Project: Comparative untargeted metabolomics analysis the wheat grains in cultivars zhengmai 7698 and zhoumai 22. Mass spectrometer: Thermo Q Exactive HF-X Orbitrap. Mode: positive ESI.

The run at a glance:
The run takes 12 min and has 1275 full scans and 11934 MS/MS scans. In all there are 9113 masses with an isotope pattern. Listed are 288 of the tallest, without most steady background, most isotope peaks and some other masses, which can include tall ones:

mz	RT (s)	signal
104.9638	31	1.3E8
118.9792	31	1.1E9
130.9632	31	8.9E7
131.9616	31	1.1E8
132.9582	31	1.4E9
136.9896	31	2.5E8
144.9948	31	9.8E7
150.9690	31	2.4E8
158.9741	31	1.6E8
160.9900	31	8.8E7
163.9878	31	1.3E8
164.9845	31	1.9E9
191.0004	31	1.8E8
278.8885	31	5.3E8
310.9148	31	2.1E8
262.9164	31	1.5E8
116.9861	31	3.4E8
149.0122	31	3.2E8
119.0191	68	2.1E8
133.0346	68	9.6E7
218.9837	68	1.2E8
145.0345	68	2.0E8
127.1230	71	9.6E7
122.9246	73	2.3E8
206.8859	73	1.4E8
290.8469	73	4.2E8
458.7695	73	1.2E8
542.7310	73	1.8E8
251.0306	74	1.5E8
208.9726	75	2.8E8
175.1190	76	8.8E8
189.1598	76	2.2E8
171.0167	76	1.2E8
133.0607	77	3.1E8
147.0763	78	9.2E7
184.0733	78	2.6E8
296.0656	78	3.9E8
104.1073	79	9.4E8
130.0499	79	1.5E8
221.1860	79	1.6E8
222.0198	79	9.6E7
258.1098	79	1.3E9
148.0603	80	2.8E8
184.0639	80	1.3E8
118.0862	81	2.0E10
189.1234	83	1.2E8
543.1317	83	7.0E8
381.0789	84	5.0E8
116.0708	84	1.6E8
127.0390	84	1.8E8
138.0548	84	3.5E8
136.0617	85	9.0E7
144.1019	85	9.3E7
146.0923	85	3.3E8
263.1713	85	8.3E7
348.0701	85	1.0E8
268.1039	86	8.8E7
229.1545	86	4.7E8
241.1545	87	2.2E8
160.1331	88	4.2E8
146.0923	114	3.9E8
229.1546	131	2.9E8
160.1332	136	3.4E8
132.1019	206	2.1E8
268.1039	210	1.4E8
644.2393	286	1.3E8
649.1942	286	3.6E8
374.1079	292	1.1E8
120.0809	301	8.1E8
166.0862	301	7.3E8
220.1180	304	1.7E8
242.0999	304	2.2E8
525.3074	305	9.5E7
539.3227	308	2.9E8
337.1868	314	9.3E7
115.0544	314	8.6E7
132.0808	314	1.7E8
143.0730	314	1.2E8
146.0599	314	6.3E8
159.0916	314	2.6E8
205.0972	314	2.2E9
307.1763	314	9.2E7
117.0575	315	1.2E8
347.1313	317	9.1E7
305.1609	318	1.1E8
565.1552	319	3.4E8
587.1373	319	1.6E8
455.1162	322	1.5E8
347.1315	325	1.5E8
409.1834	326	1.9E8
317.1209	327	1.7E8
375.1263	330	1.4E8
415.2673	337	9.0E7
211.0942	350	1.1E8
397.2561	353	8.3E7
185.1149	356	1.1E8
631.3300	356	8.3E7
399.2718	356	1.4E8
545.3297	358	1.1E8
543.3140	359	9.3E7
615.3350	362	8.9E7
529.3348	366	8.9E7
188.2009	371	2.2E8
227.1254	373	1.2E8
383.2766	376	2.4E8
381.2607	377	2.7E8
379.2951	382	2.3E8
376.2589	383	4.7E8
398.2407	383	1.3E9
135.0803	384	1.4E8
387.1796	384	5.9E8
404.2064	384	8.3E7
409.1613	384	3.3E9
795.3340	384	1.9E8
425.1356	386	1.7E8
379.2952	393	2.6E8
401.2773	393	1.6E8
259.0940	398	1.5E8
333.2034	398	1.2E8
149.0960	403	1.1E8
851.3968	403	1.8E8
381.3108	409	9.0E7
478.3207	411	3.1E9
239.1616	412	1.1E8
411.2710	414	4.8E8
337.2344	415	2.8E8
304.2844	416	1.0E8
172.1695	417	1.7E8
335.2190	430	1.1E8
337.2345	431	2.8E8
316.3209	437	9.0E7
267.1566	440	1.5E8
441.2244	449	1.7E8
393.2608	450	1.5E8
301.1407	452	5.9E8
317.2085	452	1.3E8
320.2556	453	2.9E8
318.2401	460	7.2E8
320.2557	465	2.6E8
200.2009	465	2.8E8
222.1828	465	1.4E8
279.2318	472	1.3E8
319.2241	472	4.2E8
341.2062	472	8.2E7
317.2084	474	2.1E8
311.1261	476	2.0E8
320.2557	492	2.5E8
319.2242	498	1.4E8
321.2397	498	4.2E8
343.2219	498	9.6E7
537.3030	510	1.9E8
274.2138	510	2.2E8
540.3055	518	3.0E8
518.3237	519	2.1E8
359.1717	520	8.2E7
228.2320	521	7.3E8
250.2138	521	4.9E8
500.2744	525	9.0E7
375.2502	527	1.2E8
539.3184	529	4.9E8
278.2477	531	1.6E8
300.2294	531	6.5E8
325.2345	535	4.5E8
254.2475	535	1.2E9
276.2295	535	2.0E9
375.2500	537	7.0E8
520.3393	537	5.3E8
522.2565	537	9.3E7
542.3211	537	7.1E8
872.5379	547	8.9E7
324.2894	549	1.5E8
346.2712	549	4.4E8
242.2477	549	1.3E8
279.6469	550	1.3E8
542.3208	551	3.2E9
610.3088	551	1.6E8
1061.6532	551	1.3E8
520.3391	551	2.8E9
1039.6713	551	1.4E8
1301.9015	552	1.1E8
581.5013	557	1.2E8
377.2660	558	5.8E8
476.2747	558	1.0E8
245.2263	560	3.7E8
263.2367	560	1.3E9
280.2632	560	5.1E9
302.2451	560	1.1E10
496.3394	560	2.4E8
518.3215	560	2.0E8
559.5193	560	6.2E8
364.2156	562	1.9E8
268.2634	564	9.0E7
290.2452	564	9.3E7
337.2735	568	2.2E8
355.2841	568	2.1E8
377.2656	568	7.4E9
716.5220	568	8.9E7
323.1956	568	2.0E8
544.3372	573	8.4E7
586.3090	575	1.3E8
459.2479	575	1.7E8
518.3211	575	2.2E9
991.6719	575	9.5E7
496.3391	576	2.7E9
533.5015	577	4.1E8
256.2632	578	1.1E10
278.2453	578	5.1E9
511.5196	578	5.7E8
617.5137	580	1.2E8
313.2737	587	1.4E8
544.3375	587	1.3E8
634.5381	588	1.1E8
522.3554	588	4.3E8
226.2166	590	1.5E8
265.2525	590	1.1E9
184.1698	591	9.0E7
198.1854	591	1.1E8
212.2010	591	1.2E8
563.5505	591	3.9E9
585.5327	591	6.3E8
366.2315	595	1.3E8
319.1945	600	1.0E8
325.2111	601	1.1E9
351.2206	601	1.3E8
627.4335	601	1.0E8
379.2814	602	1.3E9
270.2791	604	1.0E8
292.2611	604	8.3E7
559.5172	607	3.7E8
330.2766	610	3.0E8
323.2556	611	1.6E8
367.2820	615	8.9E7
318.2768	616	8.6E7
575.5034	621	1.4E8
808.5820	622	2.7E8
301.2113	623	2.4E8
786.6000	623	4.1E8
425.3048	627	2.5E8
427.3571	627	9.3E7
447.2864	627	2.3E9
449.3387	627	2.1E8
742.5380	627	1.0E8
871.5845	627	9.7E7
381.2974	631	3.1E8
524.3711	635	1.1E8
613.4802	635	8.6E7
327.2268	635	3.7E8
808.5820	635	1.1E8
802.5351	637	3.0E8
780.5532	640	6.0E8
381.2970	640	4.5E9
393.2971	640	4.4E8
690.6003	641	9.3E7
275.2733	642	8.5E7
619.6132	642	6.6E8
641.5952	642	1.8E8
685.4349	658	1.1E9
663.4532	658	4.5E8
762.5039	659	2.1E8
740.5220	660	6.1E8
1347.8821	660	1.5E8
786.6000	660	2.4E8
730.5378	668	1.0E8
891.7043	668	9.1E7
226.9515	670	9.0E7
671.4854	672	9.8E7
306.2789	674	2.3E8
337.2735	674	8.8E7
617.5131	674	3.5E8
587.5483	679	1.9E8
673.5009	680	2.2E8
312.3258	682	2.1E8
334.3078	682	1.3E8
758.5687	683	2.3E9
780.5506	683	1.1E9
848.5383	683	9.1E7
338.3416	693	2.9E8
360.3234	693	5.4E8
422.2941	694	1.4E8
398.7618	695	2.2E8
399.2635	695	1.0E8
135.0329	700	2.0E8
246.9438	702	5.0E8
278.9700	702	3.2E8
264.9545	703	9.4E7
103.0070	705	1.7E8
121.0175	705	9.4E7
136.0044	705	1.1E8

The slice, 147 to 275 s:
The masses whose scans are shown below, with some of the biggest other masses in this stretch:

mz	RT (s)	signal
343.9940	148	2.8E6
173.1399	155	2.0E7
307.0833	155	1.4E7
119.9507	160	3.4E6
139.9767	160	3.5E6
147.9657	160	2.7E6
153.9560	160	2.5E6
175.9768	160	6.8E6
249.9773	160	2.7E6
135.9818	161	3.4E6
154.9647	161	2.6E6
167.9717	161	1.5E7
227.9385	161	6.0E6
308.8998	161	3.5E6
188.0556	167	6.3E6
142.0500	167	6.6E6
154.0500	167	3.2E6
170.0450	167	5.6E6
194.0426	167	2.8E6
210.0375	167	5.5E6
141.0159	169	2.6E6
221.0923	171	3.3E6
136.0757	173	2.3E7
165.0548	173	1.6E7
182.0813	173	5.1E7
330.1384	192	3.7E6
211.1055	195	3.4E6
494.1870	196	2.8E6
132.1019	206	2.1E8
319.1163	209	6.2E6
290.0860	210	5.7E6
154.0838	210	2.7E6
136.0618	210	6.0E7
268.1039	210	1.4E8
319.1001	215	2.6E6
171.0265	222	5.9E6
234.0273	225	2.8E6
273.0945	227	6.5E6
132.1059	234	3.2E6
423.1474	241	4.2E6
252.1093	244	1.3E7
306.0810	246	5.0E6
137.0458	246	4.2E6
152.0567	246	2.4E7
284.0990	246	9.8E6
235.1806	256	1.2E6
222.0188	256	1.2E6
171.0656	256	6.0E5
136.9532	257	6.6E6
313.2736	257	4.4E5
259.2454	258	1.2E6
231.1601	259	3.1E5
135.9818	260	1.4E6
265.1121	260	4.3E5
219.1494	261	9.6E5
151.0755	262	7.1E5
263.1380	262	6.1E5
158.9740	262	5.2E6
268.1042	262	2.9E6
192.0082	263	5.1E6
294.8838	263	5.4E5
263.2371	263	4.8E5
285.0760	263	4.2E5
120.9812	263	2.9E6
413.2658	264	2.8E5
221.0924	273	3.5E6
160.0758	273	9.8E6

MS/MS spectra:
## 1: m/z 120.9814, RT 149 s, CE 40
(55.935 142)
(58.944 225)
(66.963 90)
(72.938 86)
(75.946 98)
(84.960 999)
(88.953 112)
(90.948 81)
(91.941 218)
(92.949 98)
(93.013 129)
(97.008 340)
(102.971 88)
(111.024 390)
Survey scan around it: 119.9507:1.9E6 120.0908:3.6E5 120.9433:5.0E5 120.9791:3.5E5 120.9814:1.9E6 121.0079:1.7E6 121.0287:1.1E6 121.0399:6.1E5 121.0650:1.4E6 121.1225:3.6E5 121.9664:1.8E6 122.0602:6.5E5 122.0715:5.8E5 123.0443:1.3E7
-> Reads as inorganic or metal-containing ion. Estimated probability 0.80. The spectrum may be mixed.

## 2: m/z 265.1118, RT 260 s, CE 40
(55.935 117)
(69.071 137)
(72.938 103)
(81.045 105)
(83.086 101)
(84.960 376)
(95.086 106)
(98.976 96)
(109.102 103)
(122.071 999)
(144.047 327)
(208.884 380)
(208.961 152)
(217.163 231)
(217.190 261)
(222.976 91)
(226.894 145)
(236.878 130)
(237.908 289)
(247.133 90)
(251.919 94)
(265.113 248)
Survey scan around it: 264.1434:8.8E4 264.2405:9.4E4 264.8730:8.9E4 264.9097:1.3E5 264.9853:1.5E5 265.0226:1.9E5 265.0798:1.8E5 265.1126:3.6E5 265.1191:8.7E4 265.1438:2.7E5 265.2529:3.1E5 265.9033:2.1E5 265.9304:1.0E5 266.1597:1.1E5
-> Ion formula probably C12H17N4OS+. The spectrum may be mixed.

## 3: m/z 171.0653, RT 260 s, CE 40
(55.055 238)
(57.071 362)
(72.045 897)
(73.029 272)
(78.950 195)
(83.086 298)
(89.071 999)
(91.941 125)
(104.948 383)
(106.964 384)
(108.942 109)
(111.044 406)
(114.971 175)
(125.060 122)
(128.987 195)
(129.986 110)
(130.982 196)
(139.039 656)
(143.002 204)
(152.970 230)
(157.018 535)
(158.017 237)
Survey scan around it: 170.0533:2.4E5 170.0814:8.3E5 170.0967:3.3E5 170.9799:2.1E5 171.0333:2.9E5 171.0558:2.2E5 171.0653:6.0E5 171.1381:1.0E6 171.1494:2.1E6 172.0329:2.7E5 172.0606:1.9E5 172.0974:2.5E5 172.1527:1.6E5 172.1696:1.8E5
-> Ion formula probably C8H11O4+. The call may need more than this one scan. The spectrum may be mixed.

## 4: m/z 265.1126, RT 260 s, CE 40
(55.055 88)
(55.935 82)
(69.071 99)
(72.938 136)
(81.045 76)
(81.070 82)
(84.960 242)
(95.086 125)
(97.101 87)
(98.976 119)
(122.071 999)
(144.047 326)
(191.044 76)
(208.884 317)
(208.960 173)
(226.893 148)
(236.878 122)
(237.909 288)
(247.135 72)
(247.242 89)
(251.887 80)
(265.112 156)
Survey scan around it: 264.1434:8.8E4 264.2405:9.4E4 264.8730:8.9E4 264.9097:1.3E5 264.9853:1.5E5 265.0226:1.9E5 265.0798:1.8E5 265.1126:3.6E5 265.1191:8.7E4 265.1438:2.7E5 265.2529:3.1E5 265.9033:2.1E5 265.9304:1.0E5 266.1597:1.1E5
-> Ion formula probably C12H17N4OS+. The spectrum may be mixed.

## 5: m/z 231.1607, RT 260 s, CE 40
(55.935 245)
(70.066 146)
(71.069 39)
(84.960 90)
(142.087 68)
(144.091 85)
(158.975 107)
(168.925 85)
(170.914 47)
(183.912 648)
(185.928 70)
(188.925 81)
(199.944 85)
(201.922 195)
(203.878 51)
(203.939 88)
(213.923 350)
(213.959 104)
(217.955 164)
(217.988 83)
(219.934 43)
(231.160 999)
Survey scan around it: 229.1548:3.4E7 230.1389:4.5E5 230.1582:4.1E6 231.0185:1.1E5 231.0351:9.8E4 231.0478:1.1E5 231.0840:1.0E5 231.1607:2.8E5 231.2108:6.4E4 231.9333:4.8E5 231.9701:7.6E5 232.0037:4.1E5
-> Small ions: 70.066 C4H8N+. Often a marker: 70.066 (proline immonium); isomers are possible. The spectrum may be mixed.

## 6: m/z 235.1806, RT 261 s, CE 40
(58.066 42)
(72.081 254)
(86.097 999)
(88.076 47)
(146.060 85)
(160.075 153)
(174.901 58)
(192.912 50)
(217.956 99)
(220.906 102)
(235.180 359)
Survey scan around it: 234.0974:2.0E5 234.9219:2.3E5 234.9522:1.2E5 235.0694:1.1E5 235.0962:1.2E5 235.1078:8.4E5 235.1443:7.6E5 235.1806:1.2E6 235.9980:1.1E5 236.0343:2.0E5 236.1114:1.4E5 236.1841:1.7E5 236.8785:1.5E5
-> C14H23N2O+; most likely C14H22N2O as [M+H]+. No structure assigned. Estimated probability 0.89. The spectrum may be mixed.
Peak formulas, by exact mass: m/z 58.066 C3H8N+ (loss of C11H15NO); m/z 72.081 C4H10N+ (loss of C10H13NO); m/z 86.097 C5H12N+ (loss of C9H11NO); m/z 88.076 C4H10NO+ (loss of C10H13N); m/z 235.180 C14H23N2O+ (precursor)

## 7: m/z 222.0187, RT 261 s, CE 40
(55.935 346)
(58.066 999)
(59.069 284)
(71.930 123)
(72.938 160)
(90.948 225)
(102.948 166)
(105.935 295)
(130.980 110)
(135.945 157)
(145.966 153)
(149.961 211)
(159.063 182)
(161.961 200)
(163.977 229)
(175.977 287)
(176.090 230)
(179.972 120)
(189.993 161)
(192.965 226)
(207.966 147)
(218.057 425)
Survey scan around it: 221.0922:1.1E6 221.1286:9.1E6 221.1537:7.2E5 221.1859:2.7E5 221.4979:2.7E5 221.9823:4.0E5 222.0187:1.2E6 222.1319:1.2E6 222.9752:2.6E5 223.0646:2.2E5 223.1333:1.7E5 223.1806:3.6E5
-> Reads as inorganic or metal-containing ion. Estimated probability 0.80. The spectrum may be mixed.

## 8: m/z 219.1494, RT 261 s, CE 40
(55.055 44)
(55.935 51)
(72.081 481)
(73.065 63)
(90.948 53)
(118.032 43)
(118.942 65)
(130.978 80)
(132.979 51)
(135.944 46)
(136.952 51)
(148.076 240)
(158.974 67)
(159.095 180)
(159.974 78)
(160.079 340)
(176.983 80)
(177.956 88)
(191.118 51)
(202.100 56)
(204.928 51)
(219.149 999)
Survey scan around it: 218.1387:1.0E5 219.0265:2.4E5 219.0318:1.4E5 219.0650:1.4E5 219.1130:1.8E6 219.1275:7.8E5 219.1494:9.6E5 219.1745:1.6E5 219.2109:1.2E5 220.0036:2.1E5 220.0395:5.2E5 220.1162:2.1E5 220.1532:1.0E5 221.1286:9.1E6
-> Ion formula probably C13H19N2O+. The spectrum may be mixed.

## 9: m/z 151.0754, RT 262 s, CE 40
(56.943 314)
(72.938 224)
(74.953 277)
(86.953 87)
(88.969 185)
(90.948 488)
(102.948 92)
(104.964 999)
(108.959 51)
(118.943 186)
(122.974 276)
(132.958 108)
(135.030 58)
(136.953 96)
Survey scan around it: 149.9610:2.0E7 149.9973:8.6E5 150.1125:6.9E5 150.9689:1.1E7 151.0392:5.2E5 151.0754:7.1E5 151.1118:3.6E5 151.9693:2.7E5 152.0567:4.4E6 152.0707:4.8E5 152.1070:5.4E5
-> Reads as inorganic or metal-containing ion. Estimated probability 0.80. The spectrum may be mixed.

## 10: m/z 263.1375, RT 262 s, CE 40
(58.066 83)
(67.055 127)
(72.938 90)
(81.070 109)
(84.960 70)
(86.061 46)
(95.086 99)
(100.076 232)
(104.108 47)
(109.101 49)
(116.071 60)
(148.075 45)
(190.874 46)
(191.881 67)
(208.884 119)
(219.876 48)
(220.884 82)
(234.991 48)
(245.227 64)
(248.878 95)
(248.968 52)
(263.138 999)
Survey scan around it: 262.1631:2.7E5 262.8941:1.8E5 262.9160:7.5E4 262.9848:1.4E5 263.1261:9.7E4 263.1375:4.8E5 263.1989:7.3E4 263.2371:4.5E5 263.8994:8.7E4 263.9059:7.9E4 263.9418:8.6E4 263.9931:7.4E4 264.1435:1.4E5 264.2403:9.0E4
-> Small ions: 116.071 C5H10NO2+, 109.101 C8H13+, 104.108 C5H14NO+, 100.076 C5H10NO+, 95.086 C7H11+, 86.061 C4H8NO+, 81.070 C6H9+, 67.055 C5H7+. Often a marker: 104.108 (choline); isomers are possible. The spectrum may be mixed.

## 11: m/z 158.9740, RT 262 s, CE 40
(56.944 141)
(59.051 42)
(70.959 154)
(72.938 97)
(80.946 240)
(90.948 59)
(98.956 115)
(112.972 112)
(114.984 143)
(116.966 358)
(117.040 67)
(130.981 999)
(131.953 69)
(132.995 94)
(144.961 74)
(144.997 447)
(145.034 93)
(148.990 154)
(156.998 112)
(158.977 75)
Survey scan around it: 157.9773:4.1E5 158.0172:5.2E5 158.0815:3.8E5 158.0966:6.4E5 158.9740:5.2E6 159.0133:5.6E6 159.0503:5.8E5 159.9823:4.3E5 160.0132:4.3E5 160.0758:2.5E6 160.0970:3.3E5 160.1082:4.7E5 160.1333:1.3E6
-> Reads as inorganic or metal-containing ion. Estimated probability 0.80. The spectrum may be mixed.

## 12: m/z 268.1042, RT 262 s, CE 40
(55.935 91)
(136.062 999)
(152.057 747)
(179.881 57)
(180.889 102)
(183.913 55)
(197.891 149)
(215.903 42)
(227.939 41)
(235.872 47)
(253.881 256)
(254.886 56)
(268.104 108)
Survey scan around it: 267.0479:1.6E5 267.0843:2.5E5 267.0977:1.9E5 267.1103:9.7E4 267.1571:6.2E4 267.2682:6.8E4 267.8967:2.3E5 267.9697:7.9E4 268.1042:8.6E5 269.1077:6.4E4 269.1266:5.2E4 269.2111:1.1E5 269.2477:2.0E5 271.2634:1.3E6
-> Tentatively Adenosine, Nc1ncnc2c1ncn2C1OC(CO)C(O)C1O or a related isomer (C10H13N5O4, [M+H]+). Estimated probability 0.59.
Peak formulas, by exact mass: m/z 136.062 C5H6N5+ (loss of C5H8O4); m/z 152.057 C5H6N5O+ (loss of C5H8O3); m/z 268.104 C10H14N5O4+ (precursor)
Candidates for C10H13N5O4 [M+H]+, with the chance of each: Adenosine, Nc1ncnc2c1ncn2C1OC(CO)C(O)C1O (0.36); 2-(6-aminopurin-9-yl)oxane-3,4,5-triol, Nc1ncnc2c1ncn2C1OCC(O)C(O)C1O (0.03); other (0.61)

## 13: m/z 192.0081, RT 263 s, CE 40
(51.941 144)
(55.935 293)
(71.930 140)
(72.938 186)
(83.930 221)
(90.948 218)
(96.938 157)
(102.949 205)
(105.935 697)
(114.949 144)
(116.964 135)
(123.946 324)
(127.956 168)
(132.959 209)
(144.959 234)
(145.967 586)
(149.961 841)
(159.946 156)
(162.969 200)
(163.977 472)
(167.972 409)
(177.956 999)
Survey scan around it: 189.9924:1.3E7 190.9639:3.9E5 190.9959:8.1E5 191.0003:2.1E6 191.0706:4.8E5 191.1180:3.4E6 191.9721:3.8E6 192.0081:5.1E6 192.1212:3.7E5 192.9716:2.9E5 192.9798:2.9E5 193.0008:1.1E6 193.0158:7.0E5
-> Reads as inorganic or metal-containing ion. Estimated probability 0.80.

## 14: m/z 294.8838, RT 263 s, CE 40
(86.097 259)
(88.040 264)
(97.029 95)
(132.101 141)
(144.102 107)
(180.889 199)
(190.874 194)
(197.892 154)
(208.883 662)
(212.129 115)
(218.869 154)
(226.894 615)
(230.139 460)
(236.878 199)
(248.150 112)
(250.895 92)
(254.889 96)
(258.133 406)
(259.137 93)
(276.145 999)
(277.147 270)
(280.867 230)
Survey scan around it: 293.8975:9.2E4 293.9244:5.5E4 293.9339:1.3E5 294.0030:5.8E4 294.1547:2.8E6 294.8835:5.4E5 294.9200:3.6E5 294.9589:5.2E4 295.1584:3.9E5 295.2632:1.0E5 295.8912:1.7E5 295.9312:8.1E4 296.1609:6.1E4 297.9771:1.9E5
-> Likely iron adduct ion: Fe2C4H7O8+. Estimated probability 0.70. The spectrum may be mixed.

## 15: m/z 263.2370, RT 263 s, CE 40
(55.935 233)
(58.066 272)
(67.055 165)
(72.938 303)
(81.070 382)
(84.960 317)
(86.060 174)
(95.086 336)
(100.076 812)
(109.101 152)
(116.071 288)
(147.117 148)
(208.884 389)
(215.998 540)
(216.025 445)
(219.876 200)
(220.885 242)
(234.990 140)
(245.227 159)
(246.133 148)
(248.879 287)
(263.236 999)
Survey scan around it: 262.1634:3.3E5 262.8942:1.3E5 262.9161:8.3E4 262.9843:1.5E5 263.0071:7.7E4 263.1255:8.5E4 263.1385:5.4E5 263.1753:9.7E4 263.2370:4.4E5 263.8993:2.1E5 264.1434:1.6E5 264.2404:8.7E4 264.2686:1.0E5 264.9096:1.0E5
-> Small ions: 147.117 C11H15+, 109.101 C8H13+, 95.086 C7H11+, 81.070 C6H9+, 67.055 C5H7+, 58.066 C3H8N+. The spectrum may be mixed.

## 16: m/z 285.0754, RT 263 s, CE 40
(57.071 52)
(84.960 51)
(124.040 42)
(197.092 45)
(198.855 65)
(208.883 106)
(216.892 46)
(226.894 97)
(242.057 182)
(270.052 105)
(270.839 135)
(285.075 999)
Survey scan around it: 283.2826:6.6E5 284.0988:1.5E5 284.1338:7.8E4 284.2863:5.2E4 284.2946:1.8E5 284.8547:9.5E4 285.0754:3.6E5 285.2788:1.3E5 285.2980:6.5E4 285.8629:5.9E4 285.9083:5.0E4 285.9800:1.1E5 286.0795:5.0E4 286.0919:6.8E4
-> Ion formula C16H13O5+; adduct and structure open.

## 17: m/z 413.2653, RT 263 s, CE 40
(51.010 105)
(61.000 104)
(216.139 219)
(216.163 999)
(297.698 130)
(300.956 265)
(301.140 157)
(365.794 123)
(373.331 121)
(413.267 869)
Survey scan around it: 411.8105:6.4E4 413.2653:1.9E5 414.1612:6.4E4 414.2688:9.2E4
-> Ion formula probably C24H38NaO4+. A better scan would help confirm this. Much of the strong signal is not assigned to this ion.

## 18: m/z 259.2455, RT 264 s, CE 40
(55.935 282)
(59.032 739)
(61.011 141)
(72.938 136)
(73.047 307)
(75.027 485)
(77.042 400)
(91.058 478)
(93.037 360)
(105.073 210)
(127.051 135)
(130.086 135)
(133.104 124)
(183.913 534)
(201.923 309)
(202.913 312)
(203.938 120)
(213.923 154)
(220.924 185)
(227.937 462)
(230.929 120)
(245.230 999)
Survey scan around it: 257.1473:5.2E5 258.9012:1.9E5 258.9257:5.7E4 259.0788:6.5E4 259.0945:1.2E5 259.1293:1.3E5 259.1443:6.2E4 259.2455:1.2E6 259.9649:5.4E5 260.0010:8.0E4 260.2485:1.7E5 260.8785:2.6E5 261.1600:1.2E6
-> No confident match or formula.

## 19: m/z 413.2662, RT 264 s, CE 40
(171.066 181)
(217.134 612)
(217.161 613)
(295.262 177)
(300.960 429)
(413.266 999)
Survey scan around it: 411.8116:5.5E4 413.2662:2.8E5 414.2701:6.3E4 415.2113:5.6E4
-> Ion formula probably C24H38NaO4+.

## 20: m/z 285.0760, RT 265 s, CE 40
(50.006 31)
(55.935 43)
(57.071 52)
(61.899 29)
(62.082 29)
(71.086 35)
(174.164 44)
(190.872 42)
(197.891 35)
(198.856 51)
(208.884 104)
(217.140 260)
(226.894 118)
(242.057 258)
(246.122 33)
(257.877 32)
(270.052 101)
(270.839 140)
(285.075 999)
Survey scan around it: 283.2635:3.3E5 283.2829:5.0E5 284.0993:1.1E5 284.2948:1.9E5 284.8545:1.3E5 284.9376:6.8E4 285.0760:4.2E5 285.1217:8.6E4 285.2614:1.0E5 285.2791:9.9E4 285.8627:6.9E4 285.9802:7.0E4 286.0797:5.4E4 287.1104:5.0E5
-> Ion formula probably C16H13O5+. The spectrum may be mixed.

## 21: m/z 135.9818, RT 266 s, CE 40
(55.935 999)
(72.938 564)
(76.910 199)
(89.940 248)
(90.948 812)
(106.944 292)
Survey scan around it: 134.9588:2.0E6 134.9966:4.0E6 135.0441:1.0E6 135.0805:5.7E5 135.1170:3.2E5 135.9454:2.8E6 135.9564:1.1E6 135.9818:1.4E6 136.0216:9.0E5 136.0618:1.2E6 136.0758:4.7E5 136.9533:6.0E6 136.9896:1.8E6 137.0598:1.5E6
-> Reads as inorganic or metal-containing ion. Estimated probability 0.80. The spectrum may be mixed.

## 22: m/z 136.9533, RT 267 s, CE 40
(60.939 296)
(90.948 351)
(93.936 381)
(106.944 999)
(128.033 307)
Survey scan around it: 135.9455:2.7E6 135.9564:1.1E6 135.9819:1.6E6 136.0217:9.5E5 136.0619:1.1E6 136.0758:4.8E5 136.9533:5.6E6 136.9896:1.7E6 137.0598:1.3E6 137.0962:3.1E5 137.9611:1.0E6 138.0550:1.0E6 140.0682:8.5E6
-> Reads as inorganic or metal-containing ion. Estimated probability 0.80.

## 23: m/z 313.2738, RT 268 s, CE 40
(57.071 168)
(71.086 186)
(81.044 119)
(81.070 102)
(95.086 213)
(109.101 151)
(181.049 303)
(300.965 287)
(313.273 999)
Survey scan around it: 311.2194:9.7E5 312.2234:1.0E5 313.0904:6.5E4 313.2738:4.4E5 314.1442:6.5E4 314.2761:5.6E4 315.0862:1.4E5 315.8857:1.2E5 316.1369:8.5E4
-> Ion formula C19H37O3+; adduct and structure open. Estimated probability 0.98. Likely class: Glycerolipids.
Peak formulas, by exact mass: m/z 57.071 C4H9+; m/z 71.086 C5H11+; m/z 81.070 C6H9+; m/z 95.086 C7H11+; m/z 109.101 C8H13+; m/z 313.273 C19H37O3+ (precursor)

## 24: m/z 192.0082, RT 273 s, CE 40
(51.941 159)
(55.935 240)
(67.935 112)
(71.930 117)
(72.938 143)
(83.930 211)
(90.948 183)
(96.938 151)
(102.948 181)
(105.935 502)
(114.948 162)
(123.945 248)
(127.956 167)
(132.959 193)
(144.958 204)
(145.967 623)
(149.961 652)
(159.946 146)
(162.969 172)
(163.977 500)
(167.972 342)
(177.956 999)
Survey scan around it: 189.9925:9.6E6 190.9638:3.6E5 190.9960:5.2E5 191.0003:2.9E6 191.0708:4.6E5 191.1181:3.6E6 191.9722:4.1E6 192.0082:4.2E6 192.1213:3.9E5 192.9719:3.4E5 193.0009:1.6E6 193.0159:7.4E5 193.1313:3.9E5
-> Reads as inorganic or metal-containing ion. Estimated probability 0.80. The spectrum may be mixed.

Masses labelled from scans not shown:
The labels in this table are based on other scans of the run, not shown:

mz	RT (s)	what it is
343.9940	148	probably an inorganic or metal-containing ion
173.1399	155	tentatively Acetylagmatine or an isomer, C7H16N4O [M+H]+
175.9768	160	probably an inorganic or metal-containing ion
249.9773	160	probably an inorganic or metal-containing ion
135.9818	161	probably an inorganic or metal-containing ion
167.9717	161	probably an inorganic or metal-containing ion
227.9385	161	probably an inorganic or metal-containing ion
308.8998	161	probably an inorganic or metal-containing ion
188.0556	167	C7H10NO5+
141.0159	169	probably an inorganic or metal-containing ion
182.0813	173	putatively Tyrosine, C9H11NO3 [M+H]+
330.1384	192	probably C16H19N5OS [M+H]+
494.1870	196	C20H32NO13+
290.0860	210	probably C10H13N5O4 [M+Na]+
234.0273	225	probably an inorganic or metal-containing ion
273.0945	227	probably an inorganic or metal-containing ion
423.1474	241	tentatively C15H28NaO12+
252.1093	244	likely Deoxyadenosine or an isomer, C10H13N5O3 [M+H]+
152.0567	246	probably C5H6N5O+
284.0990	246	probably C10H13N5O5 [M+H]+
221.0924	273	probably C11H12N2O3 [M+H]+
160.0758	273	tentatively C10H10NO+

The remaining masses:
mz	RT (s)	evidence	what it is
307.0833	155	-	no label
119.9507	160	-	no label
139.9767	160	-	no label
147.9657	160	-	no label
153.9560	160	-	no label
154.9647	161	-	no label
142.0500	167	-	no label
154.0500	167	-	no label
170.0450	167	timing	probably [M+H-H2O]+ of the molecule that gives 188.0556 (C7H9NO5)
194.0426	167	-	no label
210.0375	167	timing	probably [M+Na]+ of the molecule that gives 188.0556 (C7H9NO5)
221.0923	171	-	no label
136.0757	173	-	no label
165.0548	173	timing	probably [M+H-NH3]+ of the molecule that gives 182.0813 (putatively Tyrosine)
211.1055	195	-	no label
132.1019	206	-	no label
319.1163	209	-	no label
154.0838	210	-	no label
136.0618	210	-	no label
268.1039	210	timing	probably [M+H]+ of the molecule that gives 290.0860 (C10H13N5O4)
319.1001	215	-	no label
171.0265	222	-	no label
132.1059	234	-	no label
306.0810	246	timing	probably [M+Na]+ of the molecule that gives 284.0990 (C10H13N5O5)
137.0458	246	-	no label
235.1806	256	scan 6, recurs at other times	probably C14H22N2O [M+H]+ (the spectrum may be mixed) (perhaps background, or a peak's tail)
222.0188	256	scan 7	probably an inorganic or metal-containing ion
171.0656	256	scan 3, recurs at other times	tentatively C8H11O4+ (the spectrum may be mixed) (perhaps background, or a peak's tail)
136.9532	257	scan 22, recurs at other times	probably an inorganic or metal-containing ion (perhaps background, or a peak's tail)
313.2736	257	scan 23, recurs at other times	C19H37O3+ (perhaps background, or a peak's tail)
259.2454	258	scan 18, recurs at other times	no label (perhaps background, or a peak's tail)
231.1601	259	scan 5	no label
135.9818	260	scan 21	probably an inorganic or metal-containing ion
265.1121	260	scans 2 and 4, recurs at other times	tentatively C12H17N4OS+ (the spectrum may be mixed) (perhaps background, or a peak's tail)
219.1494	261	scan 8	tentatively C13H19N2O+ (the spectrum may be mixed)
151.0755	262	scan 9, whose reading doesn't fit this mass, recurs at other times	no label (perhaps background, or a peak's tail)
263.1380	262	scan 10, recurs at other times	no label (perhaps background, or a peak's tail)
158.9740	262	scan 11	probably an inorganic or metal-containing ion
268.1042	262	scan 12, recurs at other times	tentatively Adenosine or an isomer, C10H13N5O4 [M+H]+ (perhaps background, or a peak's tail)
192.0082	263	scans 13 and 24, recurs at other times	probably an inorganic or metal-containing ion (perhaps background, or a peak's tail)
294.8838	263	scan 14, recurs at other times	probably an iron adduct ion (perhaps background, or a peak's tail)
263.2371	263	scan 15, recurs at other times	no label (perhaps background, or a peak's tail)
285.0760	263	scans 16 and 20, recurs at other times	probably C16H13O5+ (perhaps background, or a peak's tail)
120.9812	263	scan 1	probably an inorganic or metal-containing ion
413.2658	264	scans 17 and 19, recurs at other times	tentatively C24H38NaO4+ (the spectrum may be mixed) (perhaps background, or a peak's tail)

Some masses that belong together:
- At 167 s, 3 masses probably come from one molecule, C7H9NO5: 188.0556 [M+H]+, 210.0375 [M+Na]+ and 170.0450 [M+H-H2O]+.
- At 173 s, 2 masses probably come from one molecule, putatively Tyrosine (C9H11NO3): 182.0813 [M+H]+ and 165.0548 [M+H-NH3]+.
- At 210 s, 2 masses probably come from one molecule, C10H13N5O4: 290.0860 [M+Na]+ and 268.1039 [M+H]+.
- At 246 s, 2 masses probably come from one molecule, C10H13N5O5: 284.0990 [M+H]+ and 306.0810 [M+Na]+.